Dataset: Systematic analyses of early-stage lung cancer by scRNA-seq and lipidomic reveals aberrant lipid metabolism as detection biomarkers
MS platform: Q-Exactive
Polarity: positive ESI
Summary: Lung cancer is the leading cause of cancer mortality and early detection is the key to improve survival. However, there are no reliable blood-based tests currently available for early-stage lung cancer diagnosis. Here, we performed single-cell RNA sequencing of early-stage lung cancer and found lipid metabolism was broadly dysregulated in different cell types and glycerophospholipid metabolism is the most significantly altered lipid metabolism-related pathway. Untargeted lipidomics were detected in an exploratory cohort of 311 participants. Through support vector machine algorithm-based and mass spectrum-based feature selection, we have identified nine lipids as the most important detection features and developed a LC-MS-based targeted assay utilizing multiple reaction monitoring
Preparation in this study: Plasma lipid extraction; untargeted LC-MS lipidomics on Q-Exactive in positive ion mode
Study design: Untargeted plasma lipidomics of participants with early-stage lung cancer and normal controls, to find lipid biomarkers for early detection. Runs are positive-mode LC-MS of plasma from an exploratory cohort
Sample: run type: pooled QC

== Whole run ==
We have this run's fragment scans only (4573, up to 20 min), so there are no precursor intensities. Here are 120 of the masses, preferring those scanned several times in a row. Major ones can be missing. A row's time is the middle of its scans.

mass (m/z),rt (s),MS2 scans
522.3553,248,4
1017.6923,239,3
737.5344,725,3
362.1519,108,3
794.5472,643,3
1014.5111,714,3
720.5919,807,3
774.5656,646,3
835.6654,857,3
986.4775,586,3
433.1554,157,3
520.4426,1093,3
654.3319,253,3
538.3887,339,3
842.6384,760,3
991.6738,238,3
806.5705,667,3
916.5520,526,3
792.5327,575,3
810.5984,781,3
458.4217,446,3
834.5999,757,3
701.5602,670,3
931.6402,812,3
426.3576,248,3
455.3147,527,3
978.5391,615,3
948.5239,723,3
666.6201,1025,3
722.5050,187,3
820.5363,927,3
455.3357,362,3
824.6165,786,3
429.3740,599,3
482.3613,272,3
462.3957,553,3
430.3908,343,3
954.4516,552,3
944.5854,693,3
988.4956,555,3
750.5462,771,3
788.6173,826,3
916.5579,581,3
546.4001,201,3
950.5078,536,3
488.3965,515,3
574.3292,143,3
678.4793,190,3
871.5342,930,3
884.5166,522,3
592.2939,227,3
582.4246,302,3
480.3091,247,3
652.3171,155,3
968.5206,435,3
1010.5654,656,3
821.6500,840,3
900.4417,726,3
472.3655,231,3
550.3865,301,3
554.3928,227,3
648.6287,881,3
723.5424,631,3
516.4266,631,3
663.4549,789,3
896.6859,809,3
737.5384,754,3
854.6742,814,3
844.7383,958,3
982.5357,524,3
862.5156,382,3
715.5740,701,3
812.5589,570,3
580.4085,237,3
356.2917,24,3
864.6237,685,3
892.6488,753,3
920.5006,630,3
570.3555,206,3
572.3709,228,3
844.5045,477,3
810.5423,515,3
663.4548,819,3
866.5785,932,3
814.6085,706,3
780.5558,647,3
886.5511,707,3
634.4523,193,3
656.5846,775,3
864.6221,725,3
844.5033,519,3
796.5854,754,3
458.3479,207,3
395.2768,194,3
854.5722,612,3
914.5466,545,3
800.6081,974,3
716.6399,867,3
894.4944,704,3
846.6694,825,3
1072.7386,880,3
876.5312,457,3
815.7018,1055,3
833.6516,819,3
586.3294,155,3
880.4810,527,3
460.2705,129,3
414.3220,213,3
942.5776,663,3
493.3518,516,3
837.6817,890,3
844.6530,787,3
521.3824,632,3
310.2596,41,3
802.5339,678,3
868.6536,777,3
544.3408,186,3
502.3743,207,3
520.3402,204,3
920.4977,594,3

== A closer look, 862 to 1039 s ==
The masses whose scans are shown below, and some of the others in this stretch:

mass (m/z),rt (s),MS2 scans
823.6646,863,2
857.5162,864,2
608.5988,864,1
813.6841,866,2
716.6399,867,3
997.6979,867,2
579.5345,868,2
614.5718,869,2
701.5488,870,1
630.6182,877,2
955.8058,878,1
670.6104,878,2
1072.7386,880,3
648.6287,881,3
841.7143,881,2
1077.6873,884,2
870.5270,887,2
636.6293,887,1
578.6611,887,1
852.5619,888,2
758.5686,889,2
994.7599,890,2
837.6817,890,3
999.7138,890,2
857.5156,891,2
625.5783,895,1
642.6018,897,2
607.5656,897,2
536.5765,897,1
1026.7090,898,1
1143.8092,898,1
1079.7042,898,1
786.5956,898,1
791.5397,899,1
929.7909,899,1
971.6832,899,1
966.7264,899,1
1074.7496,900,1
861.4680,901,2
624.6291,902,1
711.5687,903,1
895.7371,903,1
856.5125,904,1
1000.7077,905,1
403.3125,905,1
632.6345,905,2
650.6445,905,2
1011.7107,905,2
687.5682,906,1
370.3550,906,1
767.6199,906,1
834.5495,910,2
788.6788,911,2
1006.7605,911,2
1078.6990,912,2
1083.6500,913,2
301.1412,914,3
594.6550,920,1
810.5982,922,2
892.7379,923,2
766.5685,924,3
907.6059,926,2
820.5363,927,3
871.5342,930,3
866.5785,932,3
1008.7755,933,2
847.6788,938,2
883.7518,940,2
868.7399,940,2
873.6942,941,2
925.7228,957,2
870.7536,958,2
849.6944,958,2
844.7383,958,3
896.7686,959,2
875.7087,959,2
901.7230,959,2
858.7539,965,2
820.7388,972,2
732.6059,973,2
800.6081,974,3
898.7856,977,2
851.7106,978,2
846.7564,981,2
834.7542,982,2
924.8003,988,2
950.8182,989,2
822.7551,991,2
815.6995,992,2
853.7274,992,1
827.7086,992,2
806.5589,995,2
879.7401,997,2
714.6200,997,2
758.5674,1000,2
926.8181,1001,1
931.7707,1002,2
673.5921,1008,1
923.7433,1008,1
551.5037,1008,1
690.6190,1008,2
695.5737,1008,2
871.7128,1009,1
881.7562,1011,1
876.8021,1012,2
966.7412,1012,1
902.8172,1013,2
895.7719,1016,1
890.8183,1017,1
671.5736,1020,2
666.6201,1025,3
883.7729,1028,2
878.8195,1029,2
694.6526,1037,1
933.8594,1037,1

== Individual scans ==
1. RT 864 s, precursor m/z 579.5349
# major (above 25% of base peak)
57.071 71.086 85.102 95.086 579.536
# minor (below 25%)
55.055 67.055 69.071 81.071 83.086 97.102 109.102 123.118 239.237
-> Composition C37H71O4+; not identified further. Confidence 1.00. Likely class: Glycerolipids.
Peaks:
  55.055 = C4H7+
  57.071 = C4H9+
  67.055 = C5H7+
  69.071 = C5H9+
  71.086 = C5H11+
  81.071 = C6H9+
  83.086 = C6H11+
  85.102 = C6H13+
  95.086 = C7H11+
  97.102 = C7H13+
  109.102 = C8H13+
  123.118 = C9H15+
  239.237 = C16H31O+
  579.536 = C37H71O4+ precursor

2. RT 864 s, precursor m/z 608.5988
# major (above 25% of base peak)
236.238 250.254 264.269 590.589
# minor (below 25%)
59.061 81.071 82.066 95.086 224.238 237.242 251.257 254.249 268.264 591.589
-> [M+H]+ of Cer 39:1;O2, C39H77NO3 (rule-based lipid annotation).
Peaks:
  81.071 = C6H9+
  82.066 = C5H8N+
  95.086 = C7H11+
  224.238 = C15H30N+
  236.238 = C16H30N+
  250.254 = C17H32N+
  254.249 = C16H32NO+
  264.269 = C18H34N+
  268.264 = C17H34NO+
  590.589 = C39H76NO2+ loss of H2O

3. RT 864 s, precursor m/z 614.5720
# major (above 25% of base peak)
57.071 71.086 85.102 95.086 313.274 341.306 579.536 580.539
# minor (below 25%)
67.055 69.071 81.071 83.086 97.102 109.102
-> [M+NH4]+ of DG 16:0_18:0, C37H72O5 (rule-based lipid annotation).
Peaks:
  57.071 = C4H9+
  67.055 = C5H7+
  69.071 = C5H9+
  71.086 = C5H11+
  81.071 = C6H9+
  83.086 = C6H11+
  85.102 = C6H13+
  95.086 = C7H11+
  97.102 = C7H13+
  109.102 = C8H13+
  313.274 = C19H37O3+
  341.306 = C21H41O3+
  579.536 = C37H71O4+ loss of H2O + NH3

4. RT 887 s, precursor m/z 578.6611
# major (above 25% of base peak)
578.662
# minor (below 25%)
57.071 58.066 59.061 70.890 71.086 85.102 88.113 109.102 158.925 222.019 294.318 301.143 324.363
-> Ion formula probably C40H84N+. Confidence 0.89.
Peaks:
  57.071 = C4H9+
  58.066 = C3H8N+
  71.086 = C5H11+
  85.102 = C6H13+
  88.113 = C5H14N+
  324.363 = C22H46N+
  578.662 = C40H84N+ precursor
Ranked candidates for C40H83N [M+H]+:
  N,N-dimethyloctatriacontan-1-amine, CCCCCCCCCCCCCCCCCCCCCCCCCCCCCCCCCCCCCCN(C)C 10%
  other 90%

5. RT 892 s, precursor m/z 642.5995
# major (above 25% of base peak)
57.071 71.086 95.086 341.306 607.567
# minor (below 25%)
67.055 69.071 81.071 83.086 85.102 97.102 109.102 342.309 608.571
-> C39H76O5, [M+NH4]+: DG 18:0_18:0 or an isomer (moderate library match). Compound class: diacylglycerol.
Peaks:
  71.086 = C5H11+
  81.071 = C6H9+
  83.086 = C6H11+
  85.102 = C6H13+
  95.086 = C7H11+
  97.102 = C7H13+
  109.102 = C8H13+
  341.306 = C21H41O3+
  607.567 = C39H75O4+ loss of H2O + NH3

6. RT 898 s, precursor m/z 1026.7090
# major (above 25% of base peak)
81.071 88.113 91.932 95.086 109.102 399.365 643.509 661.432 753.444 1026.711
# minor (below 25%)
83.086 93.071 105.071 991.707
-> By mass alone: 109.102 C8H13+, 105.071 C8H9+, 95.086 C7H11+, 93.071 C7H9+, 88.113 C5H14N+, 83.086 C6H11+, 81.071 C6H9+.

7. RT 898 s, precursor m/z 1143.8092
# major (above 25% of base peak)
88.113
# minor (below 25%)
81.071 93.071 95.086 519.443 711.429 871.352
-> By mass alone: 95.086 C7H11+, 93.071 C7H9+, 88.113 C5H14N+, 81.071 C6H9+.

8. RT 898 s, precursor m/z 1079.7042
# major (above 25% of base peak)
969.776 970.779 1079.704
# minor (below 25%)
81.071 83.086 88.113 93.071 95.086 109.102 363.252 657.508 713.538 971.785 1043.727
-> Precursor loses HCl to 1043.727. By mass alone: 109.102 C8H13+, 95.086 C7H11+, 93.071 C7H9+, 88.113 C5H14N+, 83.086 C6H11+, 81.071 C6H9+.

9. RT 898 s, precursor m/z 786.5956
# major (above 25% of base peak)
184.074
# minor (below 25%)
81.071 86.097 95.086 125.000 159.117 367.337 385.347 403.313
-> Ion formula probably C44H85NO8P+. This scan alone may not settle the call. Confidence 0.65.
Peaks:
  81.071 = C6H9+
  86.097 = C5H12N+
  95.086 = C7H11+
  125.000 = C2H6O4P+
  159.117 = C12H15+
  367.337 = C27H43+
  385.347 = C27H45O+

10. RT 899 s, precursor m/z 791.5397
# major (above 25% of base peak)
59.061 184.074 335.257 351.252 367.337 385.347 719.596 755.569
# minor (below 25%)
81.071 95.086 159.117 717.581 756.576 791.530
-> Precursor loses HCl to 755.569. By mass alone: 95.086 C7H11+, 81.071 C6H9+, 59.061 C2H7N2+.

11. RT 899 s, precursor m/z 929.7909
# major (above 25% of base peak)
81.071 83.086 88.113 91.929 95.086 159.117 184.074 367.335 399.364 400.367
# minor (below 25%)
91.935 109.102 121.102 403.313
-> By mass alone: 159.117 C12H15+, 121.102 C9H13+, 109.102 C8H13+, 95.086 C7H11+, 88.113 C5H14N+, 83.086 C6H11+, 81.071 C6H9+.

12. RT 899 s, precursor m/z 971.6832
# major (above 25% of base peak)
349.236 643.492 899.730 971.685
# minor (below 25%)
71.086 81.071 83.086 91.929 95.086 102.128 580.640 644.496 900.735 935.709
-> Precursor loses HCl to 935.709. By mass alone: 102.128 C6H16N+, 95.086 C7H11+, 83.086 C6H11+, 81.071 C6H9+, 71.086 C5H11+.

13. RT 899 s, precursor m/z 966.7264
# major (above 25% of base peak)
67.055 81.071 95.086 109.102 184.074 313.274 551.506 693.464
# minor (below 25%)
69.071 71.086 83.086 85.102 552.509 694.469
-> By mass alone: 109.102 C8H13+, 95.086 C7H11+, 85.102 C6H13+, 83.086 C6H11+, 81.071 C6H9+, 71.086 C5H11+, 69.071 C5H9+, 67.055 C5H7+.

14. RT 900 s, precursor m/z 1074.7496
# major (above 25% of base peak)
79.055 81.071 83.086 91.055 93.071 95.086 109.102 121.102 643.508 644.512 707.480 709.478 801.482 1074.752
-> By mass alone: 121.102 C9H13+, 109.102 C8H13+, 95.086 C7H11+, 93.071 C7H9+, 91.055 C7H7+, 83.086 C6H11+, 81.071 C6H9+, 79.055 C6H7+.

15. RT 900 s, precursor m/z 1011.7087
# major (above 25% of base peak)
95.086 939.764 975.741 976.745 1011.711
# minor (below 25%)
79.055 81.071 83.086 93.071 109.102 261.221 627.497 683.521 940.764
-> Precursor loses HCl to 975.741. By mass alone: 109.102 C8H13+, 95.086 C7H11+, 93.071 C7H9+, 83.086 C6H11+, 81.071 C6H9+, 79.055 C6H7+.

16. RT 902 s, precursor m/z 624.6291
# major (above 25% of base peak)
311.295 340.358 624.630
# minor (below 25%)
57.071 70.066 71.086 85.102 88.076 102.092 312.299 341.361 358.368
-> Likely 2-[2-hydroxyethyl(octadecyl)amino]ethyl octadecanoate, CCCCCCCCCCCCCCCCCCN(CCO)CCOC(=O)CCCCCCCCCCCCCCCCC or a close isomer (C40H81NO3, [M+H]+). Confidence 0.70. Likely class: Fatty Acyls.
Peaks:
  57.071 = C4H9+
  70.066 = C4H8N+
  71.086 = C5H11+
  85.102 = C6H13+
  88.076 = C4H10NO+
  102.092 = C5H12NO+
  311.295 = C20H39O2+
  340.358 = C22H46NO+
  358.368 = C22H48NO2+
  624.630 = C40H82NO3+ precursor

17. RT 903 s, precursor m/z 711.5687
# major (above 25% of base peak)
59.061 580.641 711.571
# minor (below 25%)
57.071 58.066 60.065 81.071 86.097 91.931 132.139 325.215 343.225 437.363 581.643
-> Ion formula probably C47H76NaO3+. Much of the strong signal is not assigned to this ion.

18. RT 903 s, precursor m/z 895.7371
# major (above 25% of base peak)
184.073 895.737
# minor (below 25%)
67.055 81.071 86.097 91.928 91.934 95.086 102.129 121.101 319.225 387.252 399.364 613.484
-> By mass alone: 121.101 C9H13+, 102.129 C6H16N+, 95.086 C7H11+, 86.097 C5H12N+, 81.071 C6H9+, 67.055 C5H7+.

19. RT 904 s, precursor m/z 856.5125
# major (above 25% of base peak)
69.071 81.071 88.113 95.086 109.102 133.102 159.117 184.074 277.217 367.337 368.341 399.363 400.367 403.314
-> By mass alone: 133.102 C10H13+, 109.102 C8H13+, 95.086 C7H11+, 88.113 C5H14N+, 81.071 C6H9+, 69.071 C5H9+.

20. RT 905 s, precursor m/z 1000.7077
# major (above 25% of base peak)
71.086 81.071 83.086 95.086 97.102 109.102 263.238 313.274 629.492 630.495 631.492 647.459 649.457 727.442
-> By mass alone: 109.102 C8H13+, 97.102 C7H13+, 95.086 C7H11+, 83.086 C6H11+, 81.071 C6H9+, 71.086 C5H11+.

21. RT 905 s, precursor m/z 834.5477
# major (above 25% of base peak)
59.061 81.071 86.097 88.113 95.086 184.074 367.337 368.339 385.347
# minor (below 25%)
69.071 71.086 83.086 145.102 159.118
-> By mass alone: 159.118 C12H15+, 145.102 C11H13+, 95.086 C7H11+, 88.113 C5H14N+, 86.097 C5H12N+, 83.086 C6H11+, 81.071 C6H9+, 71.086 C5H11+, 69.071 C5H9+, 59.061 C2H7N2+.

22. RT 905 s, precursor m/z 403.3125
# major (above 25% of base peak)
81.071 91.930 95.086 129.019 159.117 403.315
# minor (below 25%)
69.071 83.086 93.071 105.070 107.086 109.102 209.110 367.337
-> Precursor loses HCl to 367.337. By mass alone: 159.117 C12H15+, 109.102 C8H13+, 107.086 C8H11+, 105.070 C8H9+, 95.086 C7H11+, 93.071 C7H9+, 83.086 C6H11+, 81.071 C6H9+, 69.071 C5H9+.

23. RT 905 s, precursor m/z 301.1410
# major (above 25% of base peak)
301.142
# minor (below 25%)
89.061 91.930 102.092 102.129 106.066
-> Ion formula probably C16H22NaO4+. This scan alone may not settle the call.

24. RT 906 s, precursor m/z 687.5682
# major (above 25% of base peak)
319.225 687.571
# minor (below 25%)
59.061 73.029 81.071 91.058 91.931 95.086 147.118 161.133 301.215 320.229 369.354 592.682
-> Likely the lipid CE 18:2;O (C45H76O3, [M+Na]+). Confidence 0.77.
Peaks:
  73.029 = C3H5O2+
  81.071 = C6H9+
  95.086 = C7H11+
  147.118 = C11H15+
  161.133 = C12H17+
  301.215 = C18H30NaO2+
  319.225 = C18H32NaO3+
  687.571 = C45H76NaO3+ precursor

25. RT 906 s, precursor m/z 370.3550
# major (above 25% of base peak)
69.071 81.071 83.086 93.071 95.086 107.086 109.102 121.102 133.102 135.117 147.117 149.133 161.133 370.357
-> Composition C27H45+; not identified further. Confidence 0.98. Likely class: Steroids and steroid derivatives. What was isolated is the M+1 isotope of that ion.

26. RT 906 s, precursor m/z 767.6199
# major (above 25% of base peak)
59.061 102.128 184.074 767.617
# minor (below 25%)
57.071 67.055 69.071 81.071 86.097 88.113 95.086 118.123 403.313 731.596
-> By mass alone: 118.123 C6H16NO+, 102.128 C6H16N+, 95.086 C7H11+, 88.113 C5H14N+, 86.097 C5H12N+, 81.071 C6H9+, 69.071 C5H9+, 67.055 C5H7+, 59.061 C2H7N2+, 57.071 C4H9+.

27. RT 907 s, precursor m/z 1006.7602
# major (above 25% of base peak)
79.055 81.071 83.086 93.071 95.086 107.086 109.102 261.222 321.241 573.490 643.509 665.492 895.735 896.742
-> By mass alone: 109.102 C8H13+, 107.086 C8H11+, 95.086 C7H11+, 93.071 C7H9+, 83.086 C6H11+, 81.071 C6H9+, 79.055 C6H7+.

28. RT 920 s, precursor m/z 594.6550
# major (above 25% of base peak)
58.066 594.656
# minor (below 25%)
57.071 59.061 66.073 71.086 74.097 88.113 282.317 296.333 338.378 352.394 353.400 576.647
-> Composition C40H84NO+; not identified further. Confidence 0.94.
Peaks:
  57.071 = C4H9+
  58.066 = C3H8N+
  71.086 = C5H11+
  74.097 = C4H12N+
  88.113 = C5H14N+
  282.317 = C19H40N+
  296.333 = C20H42N+
  338.378 = C23H48N+
  352.394 = C24H50N+
  576.647 = C40H82N+ loss of H2O
  594.656 = C40H84NO+ precursor

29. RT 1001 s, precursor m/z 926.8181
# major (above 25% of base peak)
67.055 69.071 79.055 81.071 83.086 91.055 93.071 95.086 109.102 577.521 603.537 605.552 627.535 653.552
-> triacylglycerol; TG 56:5; C59H104O6; [M+NH4]+.
Peaks:
  67.055 = C5H7+
  69.071 = C5H9+
  79.055 = C6H7+
  81.071 = C6H9+
  83.086 = C6H11+
  91.055 = C7H7+
  93.071 = C7H9+
  95.086 = C7H11+
  109.102 = C8H13+
  577.521 = C37H69O4+
  603.537 = C39H71O4+
  605.552 = C39H73O4+
  627.535 = C41H71O4+
  653.552 = C43H73O4+

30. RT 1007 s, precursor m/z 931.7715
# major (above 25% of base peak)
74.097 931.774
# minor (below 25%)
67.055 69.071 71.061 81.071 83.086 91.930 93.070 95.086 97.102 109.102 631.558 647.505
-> Comes out with scan 29, and together they fit one molecule, C59H104O6, as [M+NH4]+ there and [M+Na]+ here. That would make the ion C59H104NaO6+.

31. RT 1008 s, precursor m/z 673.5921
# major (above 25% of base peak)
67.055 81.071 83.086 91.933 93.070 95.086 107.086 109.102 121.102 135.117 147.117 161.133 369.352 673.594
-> Likely the lipid CE 20:4 (C47H76O2, [M+H]+). Confidence 0.84.
Peaks:
  67.055 = C5H7+
  81.071 = C6H9+
  83.086 = C6H11+
  93.070 = C7H9+
  95.086 = C7H11+
  107.086 = C8H11+
  109.102 = C8H13+
  121.102 = C9H13+
  135.117 = C10H15+
  147.117 = C11H15+
  161.133 = C12H17+
  369.352 = C27H45+
  673.594 = C47H77O2+ precursor

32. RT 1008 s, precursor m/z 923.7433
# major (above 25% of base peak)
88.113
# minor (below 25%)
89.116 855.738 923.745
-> Composition C57H104KO6+; not identified further. This ion alone may not settle the call. Much of the strong signal is not assigned to this ion.

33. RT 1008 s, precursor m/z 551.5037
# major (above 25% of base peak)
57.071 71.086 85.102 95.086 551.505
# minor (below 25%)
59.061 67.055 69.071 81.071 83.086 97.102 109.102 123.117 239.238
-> Ion formula probably C35H67O4+.
Peaks:
  57.071 = C4H9+
  67.055 = C5H7+
  69.071 = C5H9+
  71.086 = C5H11+
  81.071 = C6H9+
  83.086 = C6H11+
  85.102 = C6H13+
  95.086 = C7H11+
  97.102 = C7H13+
  109.102 = C8H13+
  123.117 = C9H15+
  239.238 = C16H31O+
  551.505 = C35H67O4+ precursor

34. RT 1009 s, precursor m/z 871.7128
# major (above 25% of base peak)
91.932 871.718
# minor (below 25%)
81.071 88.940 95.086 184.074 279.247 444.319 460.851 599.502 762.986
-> By mass alone: 95.086 C7H11+, 81.071 C6H9+.

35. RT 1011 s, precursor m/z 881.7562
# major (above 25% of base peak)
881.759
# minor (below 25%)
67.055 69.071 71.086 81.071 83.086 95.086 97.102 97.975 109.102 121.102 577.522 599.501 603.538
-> Ion C55H102NaO6+, likely [M+Na]+ of C55H102O6; structure open. Confidence 0.88. Likely class: Glycerolipids.
Peaks:
  67.055 = C5H7+
  69.071 = C5H9+
  71.086 = C5H11+
  81.071 = C6H9+
  83.086 = C6H11+
  95.086 = C7H11+
  97.102 = C7H13+
  109.102 = C8H13+
  121.102 = C9H13+
  599.501 = C37H68NaO4+
  881.759 = C55H102NaO6+ precursor

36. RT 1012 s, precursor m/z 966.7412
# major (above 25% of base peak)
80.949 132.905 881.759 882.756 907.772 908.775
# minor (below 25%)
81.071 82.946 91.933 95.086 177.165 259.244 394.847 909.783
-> By mass alone: 95.086 C7H11+, 81.071 C6H9+.

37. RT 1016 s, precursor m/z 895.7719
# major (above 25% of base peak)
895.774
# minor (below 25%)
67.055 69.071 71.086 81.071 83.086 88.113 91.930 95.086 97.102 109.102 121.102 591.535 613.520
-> Ion formula probably C56H104NaO6+. Confidence 0.88. Likely class: Glycerolipids.
Peaks:
  67.055 = C5H7+
  69.071 = C5H9+
  71.086 = C5H11+
  81.071 = C6H9+
  83.086 = C6H11+
  95.086 = C7H11+
  97.102 = C7H13+
  109.102 = C8H13+
  121.102 = C9H13+
  895.774 = C56H104NaO6+ precursor

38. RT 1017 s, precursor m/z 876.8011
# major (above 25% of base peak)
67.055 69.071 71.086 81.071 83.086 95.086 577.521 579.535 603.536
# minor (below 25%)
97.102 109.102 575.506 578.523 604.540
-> Comes out with scan 35, and the two masses fit one molecule, C55H102O6, as [M+Na]+ there and [M+NH4]+ here. Lipid: TG 52:2 (C55H102O6, [M+NH4]+).
Peaks:
  67.055 = C5H7+
  69.071 = C5H9+
  71.086 = C5H11+
  81.071 = C6H9+
  83.086 = C6H11+
  95.086 = C7H11+
  97.102 = C7H13+
  109.102 = C8H13+
  575.506 = C37H67O4+
  577.521 = C37H69O4+
  579.535 = C37H71O4+
  603.536 = C39H71O4+

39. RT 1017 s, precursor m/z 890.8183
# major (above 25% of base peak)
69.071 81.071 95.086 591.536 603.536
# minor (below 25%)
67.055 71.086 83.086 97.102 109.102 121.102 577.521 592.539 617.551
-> Lipid: TG 53:2 (C56H104O6, [M+NH4]+). Sum composition; the individual chains are not resolved.
Peaks:
  67.055 = C5H7+
  69.071 = C5H9+
  71.086 = C5H11+
  81.071 = C6H9+
  83.086 = C6H11+
  95.086 = C7H11+
  97.102 = C7H13+
  109.102 = C8H13+
  121.102 = C9H13+
  577.521 = C37H69O4+
  591.536 = C38H71O4+
  603.536 = C39H71O4+
  617.551 = C40H73O4+

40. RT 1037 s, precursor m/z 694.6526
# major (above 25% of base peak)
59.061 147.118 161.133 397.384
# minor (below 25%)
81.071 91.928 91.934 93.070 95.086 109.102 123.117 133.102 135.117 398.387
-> Ion C47H84NO2+, likely [M+NH4]+ of C47H80O2; structure open. Confidence 0.98.
Peaks:
  81.071 = C6H9+
  93.070 = C7H9+
  95.086 = C7H11+
  109.102 = C8H13+
  123.117 = C9H15+
  133.102 = C10H13+
  135.117 = C10H15+
  147.118 = C11H15+
  161.133 = C12H17+
  397.384 = C29H49+
Ranked candidates for C47H80O2 [M+NH4]+:
  CCCCCCCCC=CCC=CCCCCC(=O)OC1CCC2(C)C(=CCC3C2CCC2(C)C(C(C)CCC(CC)C(C)C)CCC32)C1 (in silico) 13%
  CCCCCCCCCC=CC=CCCCCCC(=O)OC1CCC2(C)C(=CCC3C2CCC2(C)C(C(C)CCC(C)C(C)C)CCC32)C1 4%
  other 83%

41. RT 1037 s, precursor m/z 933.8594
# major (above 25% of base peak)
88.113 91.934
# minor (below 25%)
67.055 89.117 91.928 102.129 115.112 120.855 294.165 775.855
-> Composition C58H113N2O6+; not identified further. This ion alone may not settle the call. Confidence 0.94.
Peaks:
  67.055 = C5H7+
  88.113 = C5H14N+
  102.129 = C6H16N+
  115.112 = C7H15O+

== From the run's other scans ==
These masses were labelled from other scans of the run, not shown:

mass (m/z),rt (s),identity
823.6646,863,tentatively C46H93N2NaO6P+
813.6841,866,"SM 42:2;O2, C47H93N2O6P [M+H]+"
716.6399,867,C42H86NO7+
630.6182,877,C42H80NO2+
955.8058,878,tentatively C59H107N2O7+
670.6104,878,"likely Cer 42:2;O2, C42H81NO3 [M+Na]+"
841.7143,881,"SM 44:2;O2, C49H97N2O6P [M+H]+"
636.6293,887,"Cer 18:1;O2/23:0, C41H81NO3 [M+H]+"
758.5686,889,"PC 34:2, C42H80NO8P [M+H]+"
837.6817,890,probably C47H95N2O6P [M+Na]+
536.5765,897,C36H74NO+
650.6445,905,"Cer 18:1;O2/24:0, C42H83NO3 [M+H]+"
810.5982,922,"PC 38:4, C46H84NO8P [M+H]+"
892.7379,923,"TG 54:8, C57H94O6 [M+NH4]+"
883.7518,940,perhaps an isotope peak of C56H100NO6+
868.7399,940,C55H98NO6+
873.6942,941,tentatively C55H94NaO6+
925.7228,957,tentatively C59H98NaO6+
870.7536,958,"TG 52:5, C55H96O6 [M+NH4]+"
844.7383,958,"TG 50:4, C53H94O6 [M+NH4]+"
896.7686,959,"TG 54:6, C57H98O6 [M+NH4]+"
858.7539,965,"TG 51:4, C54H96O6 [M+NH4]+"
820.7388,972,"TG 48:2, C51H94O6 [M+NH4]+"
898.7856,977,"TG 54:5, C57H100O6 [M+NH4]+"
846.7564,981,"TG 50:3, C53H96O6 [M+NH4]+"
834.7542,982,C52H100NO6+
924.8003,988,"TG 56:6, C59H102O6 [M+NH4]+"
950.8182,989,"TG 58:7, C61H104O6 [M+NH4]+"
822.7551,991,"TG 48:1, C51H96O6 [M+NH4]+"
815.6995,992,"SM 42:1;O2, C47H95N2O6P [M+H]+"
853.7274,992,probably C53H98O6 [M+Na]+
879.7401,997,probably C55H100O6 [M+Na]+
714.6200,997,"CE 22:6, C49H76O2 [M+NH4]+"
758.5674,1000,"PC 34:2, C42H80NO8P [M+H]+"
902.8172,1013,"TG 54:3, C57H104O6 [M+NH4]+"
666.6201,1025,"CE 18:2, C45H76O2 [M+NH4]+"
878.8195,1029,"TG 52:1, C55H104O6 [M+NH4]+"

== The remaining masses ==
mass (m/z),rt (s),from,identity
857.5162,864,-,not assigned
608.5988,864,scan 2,"Cer 39:1;O2, C39H77NO3 [M+H]+"
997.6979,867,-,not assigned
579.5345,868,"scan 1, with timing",probably [M+H-H2O]+ of the molecule that gives 614.5718 (DG 16:0_18:0)
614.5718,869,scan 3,"DG 16:0_18:0, C37H72O5 [M+NH4]+"
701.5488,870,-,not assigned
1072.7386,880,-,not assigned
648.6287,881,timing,probably [M+H]+ of the molecule that gives 670.6104 (likely Cer 42:2;O2)
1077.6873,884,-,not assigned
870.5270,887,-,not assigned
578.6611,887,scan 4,tentatively C40H84N+
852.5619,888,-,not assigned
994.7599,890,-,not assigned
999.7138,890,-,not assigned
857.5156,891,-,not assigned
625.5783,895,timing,probably [M+H]+ of the molecule that gives 642.6018 (tentatively DG 18:0_18:0 or an isomer)
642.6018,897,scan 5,"tentatively DG 18:0_18:0 or an isomer, C39H76O5 [M+NH4]+"
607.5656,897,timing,probably [M+H-H2O]+ of the molecule that gives 642.6018 (tentatively DG 18:0_18:0 or an isomer)
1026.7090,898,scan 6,not assigned
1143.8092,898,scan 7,not assigned
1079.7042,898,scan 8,not assigned
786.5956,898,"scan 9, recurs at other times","tentatively C44H85NO8P+ (perhaps background, or a peak's tail)"
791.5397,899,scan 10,not assigned
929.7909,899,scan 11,not assigned
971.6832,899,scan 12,not assigned
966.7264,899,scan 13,not assigned
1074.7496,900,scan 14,not assigned
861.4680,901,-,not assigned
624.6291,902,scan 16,"likely 2-[2-hydroxyethyl(octadecyl)amino]ethyl octadecanoate or an isomer, C40H81NO3 [M+H]+, usually a lab contaminant"
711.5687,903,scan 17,tentatively C47H76NaO3+ (the spectrum may be mixed)
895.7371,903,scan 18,not assigned
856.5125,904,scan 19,not assigned
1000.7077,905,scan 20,not assigned
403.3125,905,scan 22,not assigned
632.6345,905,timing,probably [M+H-H2O]+ of the molecule that gives 650.6445 (Cer 18:1;O2/24:0)
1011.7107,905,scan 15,not assigned
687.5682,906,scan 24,"likely CE 18:2;O, C45H76O3 [M+Na]+"
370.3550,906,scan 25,perhaps an isotope peak of C27H45+
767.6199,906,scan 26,not assigned
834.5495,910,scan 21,not assigned
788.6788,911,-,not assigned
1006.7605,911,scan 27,not assigned
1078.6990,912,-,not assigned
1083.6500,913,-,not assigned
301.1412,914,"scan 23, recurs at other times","tentatively C16H22NaO4+ (perhaps background, or a peak's tail)"
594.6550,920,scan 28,C40H84NO+
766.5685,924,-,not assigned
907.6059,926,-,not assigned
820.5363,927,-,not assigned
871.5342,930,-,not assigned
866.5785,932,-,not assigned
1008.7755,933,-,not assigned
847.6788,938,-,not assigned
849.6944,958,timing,probably [M+Na]+ of the molecule that gives 844.7383 (TG 50:4)
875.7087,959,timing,probably [M+Na]+ of the molecule that gives 870.7536 (TG 52:5)
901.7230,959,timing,probably [M+Na]+ of the molecule that gives 896.7686 (TG 54:6)
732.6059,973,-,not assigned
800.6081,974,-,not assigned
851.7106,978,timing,probably [M+Na]+ of the molecule that gives 846.7564 (TG 50:3)
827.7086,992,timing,probably [M+Na]+ of the molecule that gives 822.7551 (TG 48:1)
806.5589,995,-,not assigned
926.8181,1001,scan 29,"TG 56:5, C59H104O6 [M+NH4]+"
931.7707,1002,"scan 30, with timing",probably [M+Na]+ of the molecule that gives 926.8181 (TG 56:5)
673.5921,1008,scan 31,"likely CE 20:4, C47H76O2 [M+H]+"
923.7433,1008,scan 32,probably C57H104KO6+ (the spectrum may be mixed)
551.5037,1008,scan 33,tentatively C35H67O4+
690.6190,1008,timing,probably [M+NH4]+ of the molecule that gives 673.5921 (likely CE 20:4)
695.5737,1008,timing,probably [M+Na]+ of the molecule that gives 673.5921 (likely CE 20:4)
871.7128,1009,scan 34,not assigned
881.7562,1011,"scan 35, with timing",probably [M+Na]+ of the molecule that gives 876.8021 (TG 52:2)
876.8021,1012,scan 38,"TG 52:2, C55H102O6 [M+NH4]+"
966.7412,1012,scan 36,not assigned
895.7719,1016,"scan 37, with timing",probably [M+Na]+ of the molecule that gives 890.8183 (TG 53:2)
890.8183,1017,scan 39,"TG 53:2, C56H104O6 [M+NH4]+"
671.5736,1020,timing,probably [M+Na]+ of the molecule that gives 666.6201 (CE 18:2)
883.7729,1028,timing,probably [M+Na]+ of the molecule that gives 878.8195 (TG 52:1)
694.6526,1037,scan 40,probably C47H80O2 [M+NH4]+
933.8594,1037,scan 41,probably C58H113N2O6+

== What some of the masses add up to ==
- At 869 s, 2 masses probably come from one molecule, DG 16:0_18:0 (C37H72O5): 614.5718 [M+NH4]+ and 579.5345 [M+H-H2O]+.
- At 878 s, 2 masses probably come from one molecule, likely Cer 42:2;O2 (C42H81NO3): 670.6104 [M+Na]+ and 648.6287 [M+H]+.
- At 897 s, 3 masses probably come from one molecule, tentatively DG 18:0_18:0 or an isomer (C39H76O5): 642.6018 [M+NH4]+, 625.5783 [M+H]+ and 607.5656 [M+H-H2O]+.
- At 905 s, 2 masses probably come from one molecule, Cer 18:1;O2/24:0 (C42H83NO3): 650.6445 [M+H]+ and 632.6345 [M+H-H2O]+.
- At 958 s, 2 masses probably come from one molecule, TG 52:5 (C55H96O6): 870.7536 [M+NH4]+ and 875.7087 [M+Na]+.
- At 958 s, 2 masses probably come from one molecule, TG 50:4 (C53H94O6): 844.7383 [M+NH4]+ and 849.6944 [M+Na]+.
- At 959 s, 2 masses probably come from one molecule, TG 54:6 (C57H98O6): 896.7686 [M+NH4]+ and 901.7230 [M+Na]+.
- At 981 s, 2 masses probably come from one molecule, TG 50:3 (C53H96O6): 846.7564 [M+NH4]+ and 851.7106 [M+Na]+.
- At 991 s, 2 masses probably come from one molecule, TG 48:1 (C51H96O6): 822.7551 [M+NH4]+ and 827.7086 [M+Na]+.
- At 1001 s, 2 masses probably come from one molecule, TG 56:5 (C59H104O6): 926.8181 [M+NH4]+ and 931.7707 [M+Na]+.
- At 1008 s, 3 masses probably come from one molecule, likely CE 20:4 (C47H76O2): 673.5921 [M+H]+, 695.5737 [M+Na]+ and 690.6190 [M+NH4]+.
- At 1012 s, 2 masses probably come from one molecule, TG 52:2 (C55H102O6): 876.8021 [M+NH4]+ and 881.7562 [M+Na]+.
- At 1017 s, 2 masses probably come from one molecule, TG 53:2 (C56H104O6): 890.8183 [M+NH4]+ and 895.7719 [M+Na]+.
- At 1025 s, 2 masses probably come from one molecule, CE 18:2 (C45H76O2): 666.6201 [M+NH4]+ and 671.5736 [M+Na]+.
- At 1029 s, 2 masses probably come from one molecule, TG 52:1 (C55H104O6): 878.8195 [M+NH4]+ and 883.7729 [M+Na]+.